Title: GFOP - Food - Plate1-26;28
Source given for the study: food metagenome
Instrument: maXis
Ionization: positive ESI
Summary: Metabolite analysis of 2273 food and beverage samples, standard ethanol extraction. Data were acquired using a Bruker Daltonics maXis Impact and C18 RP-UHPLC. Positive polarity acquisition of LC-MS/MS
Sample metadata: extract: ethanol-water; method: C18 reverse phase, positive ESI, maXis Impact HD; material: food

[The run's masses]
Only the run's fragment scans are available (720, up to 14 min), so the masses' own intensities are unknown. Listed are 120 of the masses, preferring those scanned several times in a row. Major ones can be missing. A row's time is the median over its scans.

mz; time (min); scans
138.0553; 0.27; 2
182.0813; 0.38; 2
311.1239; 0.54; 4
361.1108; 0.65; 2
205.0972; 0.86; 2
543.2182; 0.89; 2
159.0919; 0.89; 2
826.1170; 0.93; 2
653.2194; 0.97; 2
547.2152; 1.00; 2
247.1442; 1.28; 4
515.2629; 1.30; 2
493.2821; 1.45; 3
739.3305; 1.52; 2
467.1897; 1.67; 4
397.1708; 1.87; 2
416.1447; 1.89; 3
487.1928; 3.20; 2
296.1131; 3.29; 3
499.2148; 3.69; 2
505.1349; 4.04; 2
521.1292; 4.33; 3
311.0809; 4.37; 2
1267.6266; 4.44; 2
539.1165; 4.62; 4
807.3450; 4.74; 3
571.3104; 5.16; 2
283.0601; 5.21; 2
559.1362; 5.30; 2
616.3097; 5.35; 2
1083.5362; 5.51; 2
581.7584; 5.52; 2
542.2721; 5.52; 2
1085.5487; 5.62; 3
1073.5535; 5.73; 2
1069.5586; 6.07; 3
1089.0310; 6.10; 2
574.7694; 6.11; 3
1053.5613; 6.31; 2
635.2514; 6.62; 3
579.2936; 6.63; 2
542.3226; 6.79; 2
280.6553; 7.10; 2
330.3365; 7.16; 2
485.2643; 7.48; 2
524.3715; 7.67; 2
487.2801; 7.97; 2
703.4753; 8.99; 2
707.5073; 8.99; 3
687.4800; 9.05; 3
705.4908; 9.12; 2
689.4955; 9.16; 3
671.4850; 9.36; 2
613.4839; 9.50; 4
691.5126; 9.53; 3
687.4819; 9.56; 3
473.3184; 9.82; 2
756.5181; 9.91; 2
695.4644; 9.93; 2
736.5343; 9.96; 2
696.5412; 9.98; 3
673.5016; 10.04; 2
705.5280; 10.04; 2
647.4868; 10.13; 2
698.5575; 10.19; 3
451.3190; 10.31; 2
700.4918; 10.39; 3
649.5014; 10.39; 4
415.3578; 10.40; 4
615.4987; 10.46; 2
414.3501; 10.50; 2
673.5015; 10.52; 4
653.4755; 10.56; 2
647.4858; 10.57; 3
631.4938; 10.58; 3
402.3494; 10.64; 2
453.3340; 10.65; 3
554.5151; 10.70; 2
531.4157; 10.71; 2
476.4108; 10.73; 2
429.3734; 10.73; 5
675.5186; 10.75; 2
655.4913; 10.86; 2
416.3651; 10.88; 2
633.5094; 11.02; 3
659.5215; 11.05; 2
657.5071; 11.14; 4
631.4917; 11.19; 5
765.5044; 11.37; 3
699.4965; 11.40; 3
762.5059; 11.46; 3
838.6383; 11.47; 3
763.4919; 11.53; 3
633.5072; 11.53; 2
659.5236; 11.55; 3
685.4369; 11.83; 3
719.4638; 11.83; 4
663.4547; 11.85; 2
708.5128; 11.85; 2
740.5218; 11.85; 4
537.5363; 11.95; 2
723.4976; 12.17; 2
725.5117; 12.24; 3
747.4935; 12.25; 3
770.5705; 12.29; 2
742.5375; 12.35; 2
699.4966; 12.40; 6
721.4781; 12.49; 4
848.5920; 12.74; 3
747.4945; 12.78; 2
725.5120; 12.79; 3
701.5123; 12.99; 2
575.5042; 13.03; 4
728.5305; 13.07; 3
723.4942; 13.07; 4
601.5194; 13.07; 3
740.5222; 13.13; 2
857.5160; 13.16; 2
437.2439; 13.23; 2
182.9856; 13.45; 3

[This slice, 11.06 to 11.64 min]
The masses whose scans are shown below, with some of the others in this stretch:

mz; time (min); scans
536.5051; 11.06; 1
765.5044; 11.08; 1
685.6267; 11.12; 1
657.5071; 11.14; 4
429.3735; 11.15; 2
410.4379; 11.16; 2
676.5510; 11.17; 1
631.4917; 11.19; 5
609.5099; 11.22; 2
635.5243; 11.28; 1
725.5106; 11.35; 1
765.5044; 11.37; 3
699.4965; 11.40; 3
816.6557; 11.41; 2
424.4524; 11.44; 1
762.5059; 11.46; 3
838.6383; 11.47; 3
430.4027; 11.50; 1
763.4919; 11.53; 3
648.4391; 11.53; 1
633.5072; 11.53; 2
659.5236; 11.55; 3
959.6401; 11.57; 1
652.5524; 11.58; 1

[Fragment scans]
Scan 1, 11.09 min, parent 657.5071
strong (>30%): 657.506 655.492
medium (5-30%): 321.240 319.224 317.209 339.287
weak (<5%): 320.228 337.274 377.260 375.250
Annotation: Ion formula C39H70NaO6+; adduct and structure open. (p = 0.98).
Annotated peaks: 317.209: C18H30NaO3+ | 319.224: C18H32NaO3+ | 321.240: C18H34NaO3+ | 337.274: C21H37O3+ | 339.287: C19H40NaO3+ | 657.506: C39H70NaO6+ (precursor)

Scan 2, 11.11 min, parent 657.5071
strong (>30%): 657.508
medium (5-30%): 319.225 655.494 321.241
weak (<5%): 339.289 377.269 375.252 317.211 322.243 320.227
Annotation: Ion C39H70NaO6+, likely [M+Na]+ of C39H70O6; structure open. (p = 0.97).
Annotated peaks: 317.211: C18H30NaO3+ | 319.225: C18H32NaO3+ | 321.241: C18H34NaO3+ | 339.289: C21H39O3+ | 375.252: C21H36NaO4+ | 377.269: C23H37O4+ | 657.508: C39H70NaO6+ (precursor)

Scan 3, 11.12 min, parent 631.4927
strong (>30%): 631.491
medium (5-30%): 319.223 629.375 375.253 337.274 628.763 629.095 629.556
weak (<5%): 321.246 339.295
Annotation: Tentative composition C37H68NaO6+. This scan alone may not settle the call.

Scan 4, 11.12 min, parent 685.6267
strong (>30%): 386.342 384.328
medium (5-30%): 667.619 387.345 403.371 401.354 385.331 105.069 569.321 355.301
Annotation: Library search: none. Formula candidates: C44H81N2O3+, score 0.18. Losses from the precursor: H2O to 667.619.

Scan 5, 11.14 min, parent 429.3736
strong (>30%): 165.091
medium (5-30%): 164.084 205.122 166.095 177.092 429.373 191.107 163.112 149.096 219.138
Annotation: Ion C29H49O2+, likely [M+H]+ of C29H48O2; structure open. (p = 0.74). Class: Prenol lipids.
Annotated peaks: 149.096: C10H13O+ | 163.112: C11H15O+ | 164.084: C10H12O2+• | 165.091: C10H13O2+ | 177.092: C11H13O2+ | 191.107: C12H15O2+ | 205.122: C13H17O2+ | 219.138: C14H19O2+ | 429.373: C29H49O2+ (precursor)

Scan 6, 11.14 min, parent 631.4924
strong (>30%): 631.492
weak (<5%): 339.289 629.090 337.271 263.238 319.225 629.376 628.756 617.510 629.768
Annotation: Ion formula C37H68NaO6+; adduct and structure open. This scan alone may not settle the call.

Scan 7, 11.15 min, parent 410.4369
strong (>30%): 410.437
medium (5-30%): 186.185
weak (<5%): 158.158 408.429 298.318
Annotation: Ion C27H56NO+, likely [M+H]+ of C27H55NO; structure open. This scan alone may not settle the call. (p = 0.74).
Annotated peaks: 186.185: C11H24NO+
Ranked candidates for C27H55NO [M+H]+: 0.11 N-[(2R)-2-methylbutyl]docosanamide, CCCCCCCCCCCCCCCCCCCCCC(=O)NCC(C)CC | 0.06 N-pentyldocosanamide, CCCCCCCCCCCCCCCCCCCCCC(=O)NCCCCC | 0.03 CCCCCCCCCCCCCCCCCCCCCC(=O)NCCC(C)C (in silico) | 0.80 not listed

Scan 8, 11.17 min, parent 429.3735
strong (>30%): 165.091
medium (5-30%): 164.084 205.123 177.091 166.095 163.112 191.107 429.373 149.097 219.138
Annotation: Ion C29H49O2+, likely [M+H]+ of C29H48O2; structure open. (p = 0.74). Class: Prenol lipids.
Annotated peaks: 149.097: C10H13O+ | 163.112: C11H15O+ | 164.084: C10H12O2+• | 165.091: C10H13O2+ | 177.091: C11H13O2+ | 191.107: C12H15O2+ | 205.123: C13H17O2+ | 219.138: C14H19O2+ | 429.373: C29H49O2+ (precursor)

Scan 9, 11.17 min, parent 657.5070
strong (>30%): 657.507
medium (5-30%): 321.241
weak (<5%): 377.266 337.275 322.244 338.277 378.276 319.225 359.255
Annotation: Ion C39H70NaO6+, likely [M+Na]+ of C39H70O6; structure open. (p = 0.71).
Annotated peaks: 319.225: C18H32NaO3+ | 321.241: C18H34NaO3+ | 337.275: C21H37O3+ | 377.266: C21H38NaO4+ | 657.507: C39H70NaO6+ (precursor)

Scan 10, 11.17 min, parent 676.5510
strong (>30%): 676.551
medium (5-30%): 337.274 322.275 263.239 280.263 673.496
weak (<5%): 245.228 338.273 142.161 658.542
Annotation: Tentative composition C41H74NO6+. This ion alone may not settle the call. (p = 0.88).
Annotated peaks: 280.263: C18H34NO+ | 322.275: C20H36NO2+ | 337.274: C21H37O3+ | 658.542: C41H72NO5+ loss of H2O | 676.551: C41H74NO6+ (precursor)

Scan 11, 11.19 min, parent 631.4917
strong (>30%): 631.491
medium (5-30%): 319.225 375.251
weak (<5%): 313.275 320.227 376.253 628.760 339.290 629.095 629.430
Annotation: Ion C37H68NaO6+, likely [M+Na]+ of C37H68O6; structure open. (p = 0.93). Class: Glycerolipids. This scan alone may not settle the call.
Annotated peaks: 313.275: C19H37O3+ | 319.225: C18H32NaO3+ | 339.290: C21H39O3+ | 375.251: C21H36NaO4+ | 631.491: C37H68NaO6+ (precursor)

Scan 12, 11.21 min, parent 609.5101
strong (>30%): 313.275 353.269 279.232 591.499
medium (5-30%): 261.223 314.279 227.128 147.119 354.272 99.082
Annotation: Comes out with scan 11, and together they fit one molecule, C37H68O6, as [M+Na]+ there and [M+H]+ here. That would make the ion C37H69O6+.
Annotated peaks: 99.082: C6H11O+ | 227.128: C12H19O4+ | 261.223: C18H29O+ | 279.232: C18H31O2+ | 313.275: C19H37O3+ | 353.269: C21H37O4+ | 591.499: C37H67O5+ loss of H2O

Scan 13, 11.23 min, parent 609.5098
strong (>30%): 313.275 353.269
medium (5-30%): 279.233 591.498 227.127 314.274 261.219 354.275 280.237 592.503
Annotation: Elutes with scan 11, and together they fit one molecule, C37H68O6, as [M+Na]+ there and [M+H]+ here. The ion is then C37H69O6+.
Annotated peaks: 227.127: C12H19O4+ | 279.233: C18H31O2+ | 313.275: C19H37O3+ | 353.269: C21H37O4+ | 591.498: C37H67O5+ loss of H2O

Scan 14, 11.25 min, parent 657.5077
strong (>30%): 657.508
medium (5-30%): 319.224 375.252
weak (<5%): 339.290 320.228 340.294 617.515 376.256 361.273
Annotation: Tentative composition C39H70NaO6+.
Annotated peaks: 319.224: C18H32NaO3+ | 339.290: C21H39O3+ | 375.252: C21H36NaO4+ | 657.508: C39H70NaO6+ (precursor)

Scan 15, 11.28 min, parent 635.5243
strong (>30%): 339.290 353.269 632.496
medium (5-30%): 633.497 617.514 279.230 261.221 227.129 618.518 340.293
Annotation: Tentative composition C39H71O6+.
Annotated peaks: 227.129: C12H19O4+ | 261.221: C18H29O+ | 339.290: C21H39O3+ | 353.269: C21H37O4+ | 617.514: C39H69O5+ loss of H2O

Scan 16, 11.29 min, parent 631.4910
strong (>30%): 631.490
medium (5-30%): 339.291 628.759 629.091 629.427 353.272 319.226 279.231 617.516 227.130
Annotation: Ion formula C37H68NaO6+; adduct and structure open. This scan alone may not settle the call.

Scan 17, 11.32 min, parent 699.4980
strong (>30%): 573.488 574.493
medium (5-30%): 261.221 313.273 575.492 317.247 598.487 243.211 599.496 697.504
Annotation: Tentatively CCC=CCC=CCC=CCCCCCCCC(=O)OC(COC(=O)CCCCCCCCCCCCCCC)COP(=O)(O)OCC or a related isomer (C39H71O8P, [M+H]+). (p = 0.65). Class: Glycerophospholipids.
Annotated peaks: 243.211: C18H27+ | 261.221: C18H29O+ | 317.247: C21H33O2+ | 573.488: C37H65O4+

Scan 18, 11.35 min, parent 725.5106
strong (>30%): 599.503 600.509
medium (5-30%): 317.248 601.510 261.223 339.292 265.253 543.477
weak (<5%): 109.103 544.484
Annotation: Tentatively CCC=CCC=CCC=CCCCCCCCC(=O)OC(COC(=O)CCCCCCCC=CCCCCCCCC)COP(=O)(O)OCC or a related isomer (C41H73O8P, [M+H]+). (p = 0.53). Class: Glycerophospholipids.
Annotated peaks: 265.253: C18H33O+ | 317.248: C21H33O2+ | 543.477: C36H63O3+ | 599.503: C39H67O4+
Ranked candidates for C41H73O8P [M+H]+: 0.23 CCC=CCC=CCC=CCCCCCCCC(=O)OC(COC(=O)CCCCCCCC=CCCCCCCCC)COP(=O)(O)OCC | 0.22 CCCCCC=CCC=CCCCCCCCC(=O)OCC(COP(=O)(O)OCC)OC(=O)CCCCCCCC=CCC=CCCCCC | 0.03 CCCCC=CCC=CCCCCCCCC(=O)OCC(COP(=O)(O)OCC)OC(=O)CCCCCCCC=CCC=CCCCCCC | 0.52 not listed

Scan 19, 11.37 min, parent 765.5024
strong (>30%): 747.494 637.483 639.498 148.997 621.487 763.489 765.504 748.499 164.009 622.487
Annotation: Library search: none. Formula: undetermined. Losses from the precursor: H2O to 747.494.

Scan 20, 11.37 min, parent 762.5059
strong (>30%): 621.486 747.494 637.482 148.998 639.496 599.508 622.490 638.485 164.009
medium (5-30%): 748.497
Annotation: Likely the lipid PE 36:4 (C41H74NO8P, [M+Na]+). (p = 0.75).
Annotated peaks: 148.998: C2H7NaO4P+ | 164.009: C2H8NNaO4P+ | 621.486: C39H66NaO4+

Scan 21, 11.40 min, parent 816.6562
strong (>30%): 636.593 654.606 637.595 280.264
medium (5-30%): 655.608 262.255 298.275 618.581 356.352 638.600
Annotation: Tentatively the lipid HexCer 40:1;O4 (C46H89NO10, [M+H]+). (p = 0.67).
Annotated peaks: 280.264: C18H34NO+ | 298.275: C18H36NO2+ | 356.352: C22H46NO2+ | 636.593: C40H78NO4+ | 654.606: C40H80NO5+

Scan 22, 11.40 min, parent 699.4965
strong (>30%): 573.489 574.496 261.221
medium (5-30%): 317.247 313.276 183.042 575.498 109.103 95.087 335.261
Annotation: Tentatively CCC=CCC=CCC=CCCCCCCCC(=O)OC(COC(=O)CCCCCCCCCCCCCCC)COP(=O)(O)OCC or a related isomer (C39H71O8P, [M+H]+). (p = 0.67). Class: Glycerophospholipids.
Annotated peaks: 183.042: C5H12O5P+ | 261.221: C18H29O+ | 573.489: C37H65O4+ | 574.496: C37H66O4+•

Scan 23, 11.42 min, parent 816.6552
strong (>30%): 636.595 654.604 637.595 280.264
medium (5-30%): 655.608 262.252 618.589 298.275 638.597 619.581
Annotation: Tentatively the lipid HexCer 40:1;O4 (C46H89NO10, [M+H]+). (p = 0.67).
Annotated peaks: 280.264: C18H34NO+ | 298.275: C18H36NO2+ | 619.581: C44H75O+ | 636.595: C40H78NO4+ | 637.595: C44H77O2+ | 654.604: C40H80NO5+

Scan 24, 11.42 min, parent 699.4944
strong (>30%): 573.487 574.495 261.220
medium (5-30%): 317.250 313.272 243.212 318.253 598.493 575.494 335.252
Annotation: Ion C39H72O8P+, likely [M+H]+ of C39H71O8P; structure open. (p = 0.80). Class: Glycerophospholipids. This scan alone may not settle the call.
Annotated peaks: 243.212: C18H27+ | 573.487: C37H65O4+ | 574.495: C37H66O4+•
Ranked candidates for C39H71O8P [M+H]+: 0.15 CCCCCC=CCC=CCCCCCCCC(=O)OC(COC(=O)CCCCCCCC=CCCCCCC)COP(=O)(O)OCC | 0.10 CCC=CCC=CCC=CCCCCCCCCCC(=O)OC(COC(=O)CCCCCCCCCCCCC)COP(=O)(O)OCC | 0.06 CCCCC=CCC=CCCCCCCCC(=O)OC(COC(=O)CCCCCCCC=CCCCCCCC)COP(=O)(O)OCC | 0.06 CCCC=CCC=CCCCCCCCC(=O)OC(COC(=O)CCCCCCCC=CCCCCCCCC)COP(=O)(O)OCC | 0.04 CCCC=CCCCCCCCC(=O)OCC(COP(=O)(O)OCC)OC(=O)CCCCCCCCCC=CCC=CCCCCCC | 0.59 not listed

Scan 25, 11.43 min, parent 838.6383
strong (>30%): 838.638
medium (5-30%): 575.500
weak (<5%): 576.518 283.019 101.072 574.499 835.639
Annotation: Appears at about the same time as scan 21, and the two masses fit one molecule, C46H89NO10, as [M+H]+ there and [M+Na]+ here. So this ion is probably C46H89NNaO10+.

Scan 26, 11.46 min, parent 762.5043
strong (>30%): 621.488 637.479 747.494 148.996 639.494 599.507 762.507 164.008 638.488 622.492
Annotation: Likely the lipid PE 36:4 (C41H74NO8P, [M+Na]+). (p = 0.75).
Annotated peaks: 164.008: C2H8NNaO4P+ | 599.507: C39H67O4+ | 638.488: C35H70NNaO5P+ | 762.507: C41H74NNaO8P+ (precursor)

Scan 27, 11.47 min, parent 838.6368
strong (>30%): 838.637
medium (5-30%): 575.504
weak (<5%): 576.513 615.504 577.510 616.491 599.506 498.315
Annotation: Appears at about the same time as scan 21, and the two masses fit one molecule, C46H89NO10, as [M+H]+ there and [M+Na]+ here. Tentatively the lipid HexCer 40:1;O4 (C46H89NO10, [M+Na]+). This ion alone may not settle the call. (p = 0.57).
Annotated peaks: 575.504: C37H67O4+ | 576.513: C37H68O4+• | 616.491: C36H67NNaO5+ | 838.637: C46H89NNaO10+ (precursor)

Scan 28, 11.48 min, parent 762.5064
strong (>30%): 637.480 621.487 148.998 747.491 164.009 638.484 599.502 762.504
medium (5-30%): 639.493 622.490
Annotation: Likely the lipid PE 36:4 (C41H74NO8P, [M+Na]+). (p = 0.75).
Annotated peaks: 148.998: C2H7NaO4P+ | 164.009: C2H8NNaO4P+ | 599.502: C37H68NaO4+ | 621.487: C39H66NaO4+ | 762.504: C41H74NNaO8P+ (precursor)

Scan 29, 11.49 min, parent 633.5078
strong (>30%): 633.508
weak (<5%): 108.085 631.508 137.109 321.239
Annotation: Tentative composition C37H70NaO6+. This scan alone may not settle the call.

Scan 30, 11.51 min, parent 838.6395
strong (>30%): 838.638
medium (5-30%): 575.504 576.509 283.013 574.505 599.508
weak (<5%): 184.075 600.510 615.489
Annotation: Comes out with scan 21, and together they fit one molecule, C46H89NO10, as [M+H]+ there and [M+Na]+ here. Tentatively the lipid HexCer 40:1;O4 (C46H89NO10, [M+Na]+). This ion alone may not settle the call. (p = 0.57).
Annotated peaks: 184.075: C12H10NO+ | 574.505: C33H68NO6+ | 838.638: C46H89NNaO10+ (precursor)

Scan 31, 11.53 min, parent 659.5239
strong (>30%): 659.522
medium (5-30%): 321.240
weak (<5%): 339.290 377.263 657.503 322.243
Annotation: Tentative composition C39H72NaO6+. This scan alone may not settle the call. (p = 0.71).
Annotated peaks: 321.240: C18H34NaO3+ | 339.290: C21H39O3+ | 659.522: C39H72NaO6+ (precursor)

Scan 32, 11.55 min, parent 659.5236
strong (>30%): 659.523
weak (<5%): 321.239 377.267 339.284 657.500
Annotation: Tentative composition C39H72NaO6+. This scan alone may not settle the call.

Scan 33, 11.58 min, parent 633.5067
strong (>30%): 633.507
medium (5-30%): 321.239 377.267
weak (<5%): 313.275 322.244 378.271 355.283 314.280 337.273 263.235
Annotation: Tentative composition C37H70NaO6+.

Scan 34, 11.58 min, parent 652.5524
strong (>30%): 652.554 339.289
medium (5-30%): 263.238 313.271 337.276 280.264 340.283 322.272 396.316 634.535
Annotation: Tentative composition C39H74NO6+.

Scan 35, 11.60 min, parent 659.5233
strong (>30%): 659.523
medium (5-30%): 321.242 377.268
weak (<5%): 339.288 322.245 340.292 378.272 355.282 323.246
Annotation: Ion C39H72NaO6+, likely [M+Na]+ of C39H72O6; structure open. (p = 0.96). Class: Glycerolipids.
Annotated peaks: 321.242: C20H33O3+ | 339.288: C19H40NaO3+ | 355.282: C19H40NaO4+ | 377.268: C21H38NaO4+ | 659.523: C39H72NaO6+ (precursor)
Ranked candidates for C39H72O6 [M+Na]+: 0.11 CCCCCCC(O)CC=CCCCCCCCC(=O)OCCCOC(=O)CCCCCCCC=CCC(O)CCCCCC | 0.06 CCCCCCC(O)CC=CCCCCCCCC(=O)OCC(C)OC(=O)CCCCCCCC=CCC(O)CCCCCC | 0.83 not listed

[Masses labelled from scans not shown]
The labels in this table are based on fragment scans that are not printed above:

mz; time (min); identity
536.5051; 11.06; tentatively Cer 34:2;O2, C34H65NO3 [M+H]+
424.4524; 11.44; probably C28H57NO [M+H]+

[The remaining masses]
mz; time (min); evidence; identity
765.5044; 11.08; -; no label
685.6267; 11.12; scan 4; no label
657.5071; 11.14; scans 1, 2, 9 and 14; probably C39H70O6 [M+Na]+
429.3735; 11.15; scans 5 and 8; probably C29H48O2 [M+H]+
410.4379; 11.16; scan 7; probably C27H55NO [M+H]+
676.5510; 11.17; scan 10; tentatively C41H74NO6+
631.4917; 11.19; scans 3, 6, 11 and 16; probably C37H68O6 [M+Na]+
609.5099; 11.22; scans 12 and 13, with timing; probably [M+H]+ of the molecule that gives 631.4917 (C37H68O6)
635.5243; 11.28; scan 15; tentatively C39H71O6+
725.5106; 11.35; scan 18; tentatively CCC=CCC=CCC=CCCCCCCCC(=O)OC(COC(=O)CCCCCCCC=CCCCCCCCC)COP(=O)(O)OCC or an isomer, C41H73O8P [M+H]+
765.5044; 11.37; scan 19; no label
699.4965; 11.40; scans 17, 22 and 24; tentatively CCC=CCC=CCC=CCCCCCCCC(=O)OC(COC(=O)CCCCCCCCCCCCCCC)COP(=O)(O)OCC or an isomer, C39H71O8P [M+H]+
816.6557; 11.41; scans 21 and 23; tentatively HexCer 40:1;O4, C46H89NO10 [M+H]+
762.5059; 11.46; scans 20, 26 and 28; likely PE 36:4, C41H74NO8P [M+Na]+
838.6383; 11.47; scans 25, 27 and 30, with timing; probably [M+Na]+ of the molecule that gives 816.6557 (tentatively HexCer 40:1;O4)
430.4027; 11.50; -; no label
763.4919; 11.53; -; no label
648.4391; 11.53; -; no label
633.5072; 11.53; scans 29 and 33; tentatively C37H70NaO6+
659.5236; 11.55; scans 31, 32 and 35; probably C39H72O6 [M+Na]+
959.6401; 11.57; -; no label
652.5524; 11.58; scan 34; tentatively C39H74NO6+

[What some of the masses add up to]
- At 11.19 min, 2 masses probably come from one molecule, C37H68O6: 631.4917 [M+Na]+ and 609.5099 [M+H]+.
- At 11.41 min, 2 masses probably come from one molecule, tentatively HexCer 40:1;O4 (C46H89NO10): 816.6557 [M+H]+ and 838.6383 [M+Na]+.